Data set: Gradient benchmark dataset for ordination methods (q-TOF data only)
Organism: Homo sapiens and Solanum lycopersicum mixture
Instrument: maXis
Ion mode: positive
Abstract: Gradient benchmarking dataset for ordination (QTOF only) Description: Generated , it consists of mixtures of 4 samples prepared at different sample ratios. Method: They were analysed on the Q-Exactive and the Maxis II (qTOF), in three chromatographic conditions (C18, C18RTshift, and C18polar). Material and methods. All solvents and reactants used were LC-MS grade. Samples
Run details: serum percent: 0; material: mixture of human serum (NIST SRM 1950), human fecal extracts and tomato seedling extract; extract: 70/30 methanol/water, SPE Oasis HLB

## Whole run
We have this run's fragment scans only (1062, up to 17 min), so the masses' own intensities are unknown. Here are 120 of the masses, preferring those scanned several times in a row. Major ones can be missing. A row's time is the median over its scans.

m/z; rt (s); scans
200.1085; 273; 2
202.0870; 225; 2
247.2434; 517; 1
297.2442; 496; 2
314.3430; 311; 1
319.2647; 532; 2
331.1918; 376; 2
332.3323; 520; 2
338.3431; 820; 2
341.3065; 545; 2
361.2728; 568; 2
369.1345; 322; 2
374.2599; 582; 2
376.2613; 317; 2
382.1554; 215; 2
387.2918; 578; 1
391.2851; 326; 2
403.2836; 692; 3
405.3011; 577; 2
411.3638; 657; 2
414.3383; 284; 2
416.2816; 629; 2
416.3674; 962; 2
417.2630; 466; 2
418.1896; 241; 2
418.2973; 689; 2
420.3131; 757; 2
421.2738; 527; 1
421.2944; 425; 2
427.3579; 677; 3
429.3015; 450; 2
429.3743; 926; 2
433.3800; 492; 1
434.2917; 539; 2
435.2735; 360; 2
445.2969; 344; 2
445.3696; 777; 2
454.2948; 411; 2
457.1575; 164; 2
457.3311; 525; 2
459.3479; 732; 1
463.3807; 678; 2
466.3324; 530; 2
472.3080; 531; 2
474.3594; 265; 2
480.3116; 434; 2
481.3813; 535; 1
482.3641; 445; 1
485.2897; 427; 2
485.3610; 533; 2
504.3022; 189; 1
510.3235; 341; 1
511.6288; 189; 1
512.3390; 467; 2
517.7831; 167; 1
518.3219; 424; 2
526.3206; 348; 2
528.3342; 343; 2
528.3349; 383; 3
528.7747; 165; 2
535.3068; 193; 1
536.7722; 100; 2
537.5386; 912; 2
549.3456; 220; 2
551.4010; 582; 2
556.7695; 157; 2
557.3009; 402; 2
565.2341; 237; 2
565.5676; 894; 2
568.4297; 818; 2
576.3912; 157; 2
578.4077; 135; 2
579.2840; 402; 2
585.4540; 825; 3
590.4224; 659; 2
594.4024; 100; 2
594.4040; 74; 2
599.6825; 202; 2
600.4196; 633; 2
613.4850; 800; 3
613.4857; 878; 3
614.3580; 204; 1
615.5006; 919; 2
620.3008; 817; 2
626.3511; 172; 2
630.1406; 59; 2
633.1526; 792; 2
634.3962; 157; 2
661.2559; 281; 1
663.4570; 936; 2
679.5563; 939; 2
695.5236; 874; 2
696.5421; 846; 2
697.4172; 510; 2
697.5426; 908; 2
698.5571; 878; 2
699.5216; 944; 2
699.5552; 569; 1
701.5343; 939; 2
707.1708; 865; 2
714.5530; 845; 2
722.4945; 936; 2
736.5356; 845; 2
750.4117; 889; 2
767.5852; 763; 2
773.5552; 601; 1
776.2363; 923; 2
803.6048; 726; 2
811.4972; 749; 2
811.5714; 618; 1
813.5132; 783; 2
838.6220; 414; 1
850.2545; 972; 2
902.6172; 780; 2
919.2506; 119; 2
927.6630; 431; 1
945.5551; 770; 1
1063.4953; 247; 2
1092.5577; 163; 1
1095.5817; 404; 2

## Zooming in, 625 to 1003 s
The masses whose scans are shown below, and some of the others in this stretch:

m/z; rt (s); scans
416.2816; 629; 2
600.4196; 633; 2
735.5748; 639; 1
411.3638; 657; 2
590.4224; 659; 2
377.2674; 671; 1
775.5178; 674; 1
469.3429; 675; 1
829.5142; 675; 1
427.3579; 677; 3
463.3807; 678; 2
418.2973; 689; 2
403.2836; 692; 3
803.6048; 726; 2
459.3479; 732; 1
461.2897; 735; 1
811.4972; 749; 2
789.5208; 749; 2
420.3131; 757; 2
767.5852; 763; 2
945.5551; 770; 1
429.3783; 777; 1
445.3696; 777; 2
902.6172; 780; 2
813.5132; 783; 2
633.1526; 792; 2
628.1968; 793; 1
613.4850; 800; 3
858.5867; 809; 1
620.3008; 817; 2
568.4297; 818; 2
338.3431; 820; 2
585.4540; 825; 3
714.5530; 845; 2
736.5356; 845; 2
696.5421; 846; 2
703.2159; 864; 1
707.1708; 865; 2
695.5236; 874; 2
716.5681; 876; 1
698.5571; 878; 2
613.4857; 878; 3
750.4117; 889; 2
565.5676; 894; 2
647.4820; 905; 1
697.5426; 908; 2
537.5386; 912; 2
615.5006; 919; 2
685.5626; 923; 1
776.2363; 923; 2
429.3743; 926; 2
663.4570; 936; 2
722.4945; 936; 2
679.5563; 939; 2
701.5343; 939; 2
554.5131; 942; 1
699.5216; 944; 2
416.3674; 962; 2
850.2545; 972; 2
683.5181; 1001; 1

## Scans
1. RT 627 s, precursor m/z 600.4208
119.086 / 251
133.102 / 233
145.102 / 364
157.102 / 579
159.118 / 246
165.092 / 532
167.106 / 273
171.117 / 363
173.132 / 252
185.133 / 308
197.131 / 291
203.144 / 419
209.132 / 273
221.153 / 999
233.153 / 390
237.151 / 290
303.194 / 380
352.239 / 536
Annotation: Candidate ion formulas, none certain: C36H59NO4P+ 0.21. Fragments with one fitting formula: 173.132 C13H17+, 171.117 C13H15+, 159.118 C12H15+, 157.102 C12H13+, 133.102 C10H13+, 119.086 C9H11+.

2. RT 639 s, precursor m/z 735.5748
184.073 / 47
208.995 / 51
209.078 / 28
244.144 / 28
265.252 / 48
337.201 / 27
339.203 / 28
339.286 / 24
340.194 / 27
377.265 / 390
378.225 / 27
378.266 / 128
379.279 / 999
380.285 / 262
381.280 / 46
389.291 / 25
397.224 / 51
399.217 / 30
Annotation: The ion is C42H80NaO8+.

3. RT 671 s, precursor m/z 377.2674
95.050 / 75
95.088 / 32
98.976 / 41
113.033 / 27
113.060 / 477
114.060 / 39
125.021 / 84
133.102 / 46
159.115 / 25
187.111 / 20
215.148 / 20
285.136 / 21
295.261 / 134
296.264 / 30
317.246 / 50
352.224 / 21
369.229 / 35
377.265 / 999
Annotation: Likely formula C21H38O4 ([M+Na]+, ion C21H38NaO4+). Estimated probability 0.89.
Assigned peaks: 377.265 C21H38NaO4+ precursor | 317.246 C19H34NaO2+ loss of C2H4O2 | 295.261 C17H36NaO2+ loss of C4H2O2 | 187.111 C13H15O+ | 125.021 C4H6NaO3+ | 113.060 C6H9O2+ | 95.050 C6H7O+
Ranked candidates for C21H38O4 [M+Na]+: Persenone B, CCCCCCCCCCCCCC=CC(=O)CC(O)COC(C)=O (8%) | methyl (E,2S)-2-acetyloxyoctadec-3-enoate, CCCCCCCCCCCCCCC=CC(OC(C)=O)C(=O)OC (3%) | something else (89%)

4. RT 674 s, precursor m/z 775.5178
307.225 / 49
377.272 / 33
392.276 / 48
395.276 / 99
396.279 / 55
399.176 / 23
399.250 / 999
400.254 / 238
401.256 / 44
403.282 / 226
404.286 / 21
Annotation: Ion formula probably C46H72NaO8+. Estimated probability 0.60.
Assigned peaks: 403.282 C23H40NaO4+ | 399.250 C23H36NaO4+ | 395.276 C21H40NaO5+ | 307.225 C17H32NaO3+

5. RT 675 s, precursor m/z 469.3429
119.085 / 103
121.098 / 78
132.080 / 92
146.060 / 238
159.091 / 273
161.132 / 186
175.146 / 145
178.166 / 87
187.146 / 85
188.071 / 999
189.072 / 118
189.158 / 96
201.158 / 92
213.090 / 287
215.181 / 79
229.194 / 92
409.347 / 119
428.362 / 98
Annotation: Likely the lipid FA 18:1 amide of tryptophan (C29H44N2O3, [M+H]+). Estimated probability 0.76.
Assigned peaks: 229.194 C17H25+ | 188.071 C11H10NO2+ | 161.132 C12H17+ | 159.091 C10H11N2+ | 146.060 C9H8NO+ | 121.098 C4H13N2O2+ | 119.085 C9H11+

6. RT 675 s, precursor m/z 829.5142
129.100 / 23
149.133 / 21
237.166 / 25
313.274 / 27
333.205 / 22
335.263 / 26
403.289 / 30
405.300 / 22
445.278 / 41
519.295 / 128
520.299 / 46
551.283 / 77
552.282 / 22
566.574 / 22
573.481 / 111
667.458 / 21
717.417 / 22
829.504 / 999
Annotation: Precursor loses C6H10O5 to 667.458.

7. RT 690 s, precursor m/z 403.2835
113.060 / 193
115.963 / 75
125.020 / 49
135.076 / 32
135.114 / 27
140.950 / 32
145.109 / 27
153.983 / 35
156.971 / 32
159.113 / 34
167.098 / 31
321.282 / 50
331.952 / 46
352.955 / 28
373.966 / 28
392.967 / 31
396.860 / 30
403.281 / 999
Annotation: Fragments with one fitting formula: 159.113 C7H15N2O2+, 113.060 C6H9O2+.

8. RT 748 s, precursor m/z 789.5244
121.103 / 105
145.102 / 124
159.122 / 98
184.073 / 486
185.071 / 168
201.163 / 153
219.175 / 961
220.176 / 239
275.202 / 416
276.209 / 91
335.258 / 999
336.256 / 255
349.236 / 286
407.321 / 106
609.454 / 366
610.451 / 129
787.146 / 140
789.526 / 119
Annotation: Fragments with one fitting formula: 145.102 C11H13+.

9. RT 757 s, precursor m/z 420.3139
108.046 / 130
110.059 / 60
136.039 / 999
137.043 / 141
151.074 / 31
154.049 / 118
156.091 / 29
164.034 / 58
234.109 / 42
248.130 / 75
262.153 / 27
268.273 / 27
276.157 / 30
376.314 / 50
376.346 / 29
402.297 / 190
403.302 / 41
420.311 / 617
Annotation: Ion formula probably C25H42NO4+. A better scan would help confirm this. Estimated probability 0.76.
Assigned peaks: 420.311 C25H42NO4+ precursor | 248.130 C14H18NO3+ | 164.034 C8H6NO3+ | 136.039 C7H6NO2+ | 110.059 C6H8NO+

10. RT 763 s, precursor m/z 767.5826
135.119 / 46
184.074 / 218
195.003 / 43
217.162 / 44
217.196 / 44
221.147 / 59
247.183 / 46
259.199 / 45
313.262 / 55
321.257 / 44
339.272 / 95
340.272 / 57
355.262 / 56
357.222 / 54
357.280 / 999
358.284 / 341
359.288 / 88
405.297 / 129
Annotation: Tentatively CC(CCC(=O)OC1CCC2(C)C(CCC3C2CC(O)C2(C)C(C(C)CCC(=O)O)CCC32)C1)C1CCC2C3CCC4CC(O)CCC4(C)C3CC(O)C12C or a related isomer (C48H78O7, [M+H]+). Estimated probability 0.50. Class: Steroids and steroid derivatives.
Assigned peaks: 357.280 C24H37O2+ | 357.222 C26H29O+ | 355.262 C24H35O2+ | 321.257 C24H33+ | 217.196 C16H25+

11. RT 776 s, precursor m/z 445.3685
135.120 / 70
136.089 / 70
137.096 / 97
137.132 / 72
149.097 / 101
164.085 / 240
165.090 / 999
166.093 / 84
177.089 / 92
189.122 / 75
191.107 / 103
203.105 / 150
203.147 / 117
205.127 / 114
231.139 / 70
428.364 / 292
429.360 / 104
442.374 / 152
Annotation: The ion is C29H49O3+. A better scan would help confirm this. Estimated probability 0.93.
Assigned peaks: 428.364 C29H48O2+• | 191.107 C12H15O2+ | 165.090 C10H13O2+ | 149.097 C10H13O+ | 137.132 C10H17+ | 137.096 C9H13O+

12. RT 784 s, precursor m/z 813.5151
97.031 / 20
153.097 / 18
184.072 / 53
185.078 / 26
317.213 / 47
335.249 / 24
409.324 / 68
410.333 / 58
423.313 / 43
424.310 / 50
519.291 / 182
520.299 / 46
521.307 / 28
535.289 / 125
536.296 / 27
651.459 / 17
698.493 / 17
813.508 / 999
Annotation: Ion formula probably C45H74NaO11+. Another ion of the same compound would help confirm this. Estimated probability 0.70.
Assigned peaks: 813.508 C45H74NaO11+ precursor | 651.459 C39H64NaO6+ | 521.307 C27H46NaO8+ | 520.299 C27H45NaO8+• | 519.291 C27H44NaO8+ | 423.313 C25H43O5+

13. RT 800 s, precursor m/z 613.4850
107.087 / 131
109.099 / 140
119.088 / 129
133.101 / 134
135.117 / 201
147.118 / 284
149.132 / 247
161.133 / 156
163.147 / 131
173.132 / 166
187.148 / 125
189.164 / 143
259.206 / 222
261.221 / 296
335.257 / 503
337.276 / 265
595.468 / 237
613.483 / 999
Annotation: Likely formula C39H64O5 ([M+H]+, ion C39H65O5+).

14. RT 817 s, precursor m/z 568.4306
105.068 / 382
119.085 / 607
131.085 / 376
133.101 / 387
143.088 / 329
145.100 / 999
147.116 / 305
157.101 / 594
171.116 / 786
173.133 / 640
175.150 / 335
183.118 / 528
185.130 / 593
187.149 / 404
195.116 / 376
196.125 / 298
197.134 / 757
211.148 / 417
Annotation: Fragments with one fitting formula: 173.133 C13H17+, 157.101 C12H13+, 133.101 C10H13+, 131.085 C10H11+, 119.085 C9H11+.

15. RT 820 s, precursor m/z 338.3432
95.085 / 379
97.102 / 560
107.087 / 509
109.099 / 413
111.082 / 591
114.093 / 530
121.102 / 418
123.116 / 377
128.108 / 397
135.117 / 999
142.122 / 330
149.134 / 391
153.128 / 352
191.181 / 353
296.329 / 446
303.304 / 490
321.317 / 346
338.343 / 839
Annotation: The ion is C22H44NO+. A better scan would help confirm this.

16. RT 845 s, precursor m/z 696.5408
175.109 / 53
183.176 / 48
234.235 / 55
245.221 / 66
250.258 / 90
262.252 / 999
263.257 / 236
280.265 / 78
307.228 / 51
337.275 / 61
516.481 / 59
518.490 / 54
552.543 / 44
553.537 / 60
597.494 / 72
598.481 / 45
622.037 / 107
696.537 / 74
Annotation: Likely the lipid HexCer 34:3;O2 (C40H73NO8, [M+H]+). Estimated probability 0.76.
Assigned peaks: 696.537 C40H74NO8+ precursor | 553.537 C39H69O+ | 337.275 C21H37O3+ | 307.228 C19H31O3+ | 280.265 C18H34NO+ | 262.252 C18H32N+

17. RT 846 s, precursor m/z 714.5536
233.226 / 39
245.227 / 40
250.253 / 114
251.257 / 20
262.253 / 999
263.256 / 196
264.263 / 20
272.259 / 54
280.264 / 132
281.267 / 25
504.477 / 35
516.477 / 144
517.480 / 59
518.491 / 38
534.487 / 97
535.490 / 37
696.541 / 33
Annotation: Likely formula C40H75NO9 ([M+H]+, ion C40H76NO9+). Estimated probability 0.99.
Assigned peaks: 534.487 C34H64NO3+ | 516.477 C34H62NO2+ | 280.264 C18H34NO+ | 272.259 C16H34NO2+ | 262.253 C18H32N+ | 250.253 C17H32N+

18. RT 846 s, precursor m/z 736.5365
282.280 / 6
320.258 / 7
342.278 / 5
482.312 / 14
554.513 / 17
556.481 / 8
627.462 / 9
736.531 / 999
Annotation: Elutes with scan 17, and the two masses fit one molecule, C40H75NO9, as [M+H]+ there and [M+Na]+ here. That would make the ion C40H75NNaO9+.
Assigned peaks: 736.531 C40H75NNaO9+ precursor | 554.513 C34H68NO4+ | 482.312 C26H44NO7+ | 320.258 C20H34NO2+ | 282.280 C18H36NO+

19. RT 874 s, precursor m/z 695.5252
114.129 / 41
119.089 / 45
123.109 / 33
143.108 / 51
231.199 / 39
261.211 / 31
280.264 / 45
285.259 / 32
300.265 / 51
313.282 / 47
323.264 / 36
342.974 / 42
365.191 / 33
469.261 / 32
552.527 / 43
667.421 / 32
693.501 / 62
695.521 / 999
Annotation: Ion formula probably C42H72NaO6+. A better scan would help confirm this.

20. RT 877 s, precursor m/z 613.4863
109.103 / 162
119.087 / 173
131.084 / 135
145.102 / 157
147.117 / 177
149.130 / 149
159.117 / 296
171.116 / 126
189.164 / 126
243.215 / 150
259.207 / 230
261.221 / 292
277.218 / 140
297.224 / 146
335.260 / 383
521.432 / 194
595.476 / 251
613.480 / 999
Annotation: Ion formula probably C39H65O5+.

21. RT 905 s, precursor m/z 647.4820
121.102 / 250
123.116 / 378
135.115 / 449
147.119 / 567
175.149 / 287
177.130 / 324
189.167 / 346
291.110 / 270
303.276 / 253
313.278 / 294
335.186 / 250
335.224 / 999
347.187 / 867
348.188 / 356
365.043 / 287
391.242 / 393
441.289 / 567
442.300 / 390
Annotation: Fragments with one fitting formula: 121.102 C9H13+.

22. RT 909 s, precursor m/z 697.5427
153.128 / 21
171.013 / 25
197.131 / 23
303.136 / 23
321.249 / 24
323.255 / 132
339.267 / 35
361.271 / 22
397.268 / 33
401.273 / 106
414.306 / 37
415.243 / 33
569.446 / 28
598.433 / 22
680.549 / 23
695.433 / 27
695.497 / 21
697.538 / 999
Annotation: Ion formula probably C42H74NaO6+. A better scan would help confirm this.

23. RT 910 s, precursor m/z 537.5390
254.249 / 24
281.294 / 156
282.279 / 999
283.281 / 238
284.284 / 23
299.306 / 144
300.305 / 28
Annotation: Tentatively N-[2-(hexadecanoylamino)ethyl]hexadecanamide, CCCCCCCCCCCCCCCC(=O)NCCNC(=O)CCCCCCCCCCCCCCC or a related isomer (C34H68N2O2, [M+H]+). Estimated probability 0.51.
Assigned peaks: 299.306 C18H39N2O+ | 282.279 C18H36NO+ | 281.294 C18H37N2+
Ranked candidates for C34H68N2O2 [M+H]+: N-[2-(hexadecanoylamino)ethyl]hexadecanamide, CCCCCCCCCCCCCCCC(=O)NCCNC(=O)CCCCCCCCCCCCCCC (50%) | something else (50%)

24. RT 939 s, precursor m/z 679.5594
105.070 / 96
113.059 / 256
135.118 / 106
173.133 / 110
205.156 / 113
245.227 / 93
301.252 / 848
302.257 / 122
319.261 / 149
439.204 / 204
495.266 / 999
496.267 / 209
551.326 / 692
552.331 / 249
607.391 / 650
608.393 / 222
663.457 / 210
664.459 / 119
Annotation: Fragments with one fitting formula: 173.133 C13H17+, 105.070 C8H9+.

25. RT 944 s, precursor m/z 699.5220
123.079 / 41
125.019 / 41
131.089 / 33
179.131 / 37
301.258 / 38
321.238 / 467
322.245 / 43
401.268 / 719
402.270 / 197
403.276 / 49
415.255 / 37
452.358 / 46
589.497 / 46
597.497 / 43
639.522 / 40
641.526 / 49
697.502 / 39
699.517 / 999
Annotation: Ion formula probably C41H72NaO7+. A better scan would help confirm this. Estimated probability 0.54.
Assigned peaks: 699.517 C41H72NaO7+ precursor | 639.522 C38H71O7+ loss of C3HNa | 589.497 C39H66NaO2+

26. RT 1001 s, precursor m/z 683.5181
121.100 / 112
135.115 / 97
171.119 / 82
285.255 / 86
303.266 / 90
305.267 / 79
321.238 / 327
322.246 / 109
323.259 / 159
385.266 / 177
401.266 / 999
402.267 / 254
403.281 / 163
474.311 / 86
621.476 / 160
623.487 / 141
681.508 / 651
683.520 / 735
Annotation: Unassigned.

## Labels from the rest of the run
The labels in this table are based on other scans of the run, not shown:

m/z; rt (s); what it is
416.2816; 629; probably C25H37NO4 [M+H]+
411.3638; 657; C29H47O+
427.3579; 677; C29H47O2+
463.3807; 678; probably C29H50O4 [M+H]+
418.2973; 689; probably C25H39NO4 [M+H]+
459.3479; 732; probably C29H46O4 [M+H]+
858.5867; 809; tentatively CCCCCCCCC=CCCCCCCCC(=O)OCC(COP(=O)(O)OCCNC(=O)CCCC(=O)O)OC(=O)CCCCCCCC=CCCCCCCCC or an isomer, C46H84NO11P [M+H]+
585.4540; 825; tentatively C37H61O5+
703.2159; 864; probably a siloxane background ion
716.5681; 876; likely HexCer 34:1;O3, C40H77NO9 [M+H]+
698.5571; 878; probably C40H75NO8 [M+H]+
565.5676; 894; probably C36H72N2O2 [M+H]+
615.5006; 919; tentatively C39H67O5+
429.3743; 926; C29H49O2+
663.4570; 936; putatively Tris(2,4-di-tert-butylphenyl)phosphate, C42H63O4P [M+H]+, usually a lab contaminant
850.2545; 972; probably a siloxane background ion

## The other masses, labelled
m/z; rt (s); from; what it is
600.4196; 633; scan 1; unlabelled
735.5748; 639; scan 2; probably C42H80NaO8+
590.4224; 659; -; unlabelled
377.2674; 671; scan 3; probably C21H38O4 [M+Na]+
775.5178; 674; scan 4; tentatively C46H72NaO8+
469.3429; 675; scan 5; likely FA 18:1 amide of tryptophan, C29H44N2O3 [M+H]+
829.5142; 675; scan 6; unlabelled
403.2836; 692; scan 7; unlabelled
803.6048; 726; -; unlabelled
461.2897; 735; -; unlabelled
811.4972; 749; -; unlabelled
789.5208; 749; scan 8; unlabelled
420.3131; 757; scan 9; tentatively C25H42NO4+
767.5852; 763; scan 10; tentatively CC(CCC(=O)OC1CCC2(C)C(CCC3C2CC(O)C2(C)C(C(C)CCC(=O)O)CCC32)C1)C1CCC2C3CCC4CC(O)CCC4(C)C3CC(O)C12C or an isomer, C48H78O7 [M+H]+
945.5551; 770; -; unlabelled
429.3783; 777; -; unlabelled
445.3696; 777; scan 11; probably C29H49O3+
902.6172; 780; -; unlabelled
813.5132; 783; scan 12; tentatively C45H74NaO11+
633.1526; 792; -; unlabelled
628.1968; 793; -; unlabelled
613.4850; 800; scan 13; probably C39H64O5 [M+H]+
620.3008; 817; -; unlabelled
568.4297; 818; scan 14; unlabelled
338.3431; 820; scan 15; probably C22H44NO+
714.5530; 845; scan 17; probably C40H75NO9 [M+H]+
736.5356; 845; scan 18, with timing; probably [M+Na]+ of the molecule that gives 714.5530 (C40H75NO9)
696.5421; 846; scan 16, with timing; likely HexCer 34:3;O2, C40H73NO8 [M+H]+, though it may just be [M+H-H2O]+ of the molecule that gives 714.5530 (C40H75NO9)
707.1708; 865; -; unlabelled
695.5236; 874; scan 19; tentatively C42H72NaO6+
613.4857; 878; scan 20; tentatively C39H65O5+
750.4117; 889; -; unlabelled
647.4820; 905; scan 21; unlabelled
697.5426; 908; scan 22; tentatively C42H74NaO6+
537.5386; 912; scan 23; tentatively N-[2-(hexadecanoylamino)ethyl]hexadecanamide or an isomer, C34H68N2O2 [M+H]+, usually a lab contaminant
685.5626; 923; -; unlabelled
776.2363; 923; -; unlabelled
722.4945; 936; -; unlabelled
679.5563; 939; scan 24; unlabelled
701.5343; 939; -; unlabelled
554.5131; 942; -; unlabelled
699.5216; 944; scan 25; tentatively C41H72NaO7+
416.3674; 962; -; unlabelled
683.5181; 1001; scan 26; unlabelled

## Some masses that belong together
- At 845 s, 2 masses probably come from one molecule, C40H75NO9: 714.5530 [M+H]+ and 736.5356 [M+Na]+.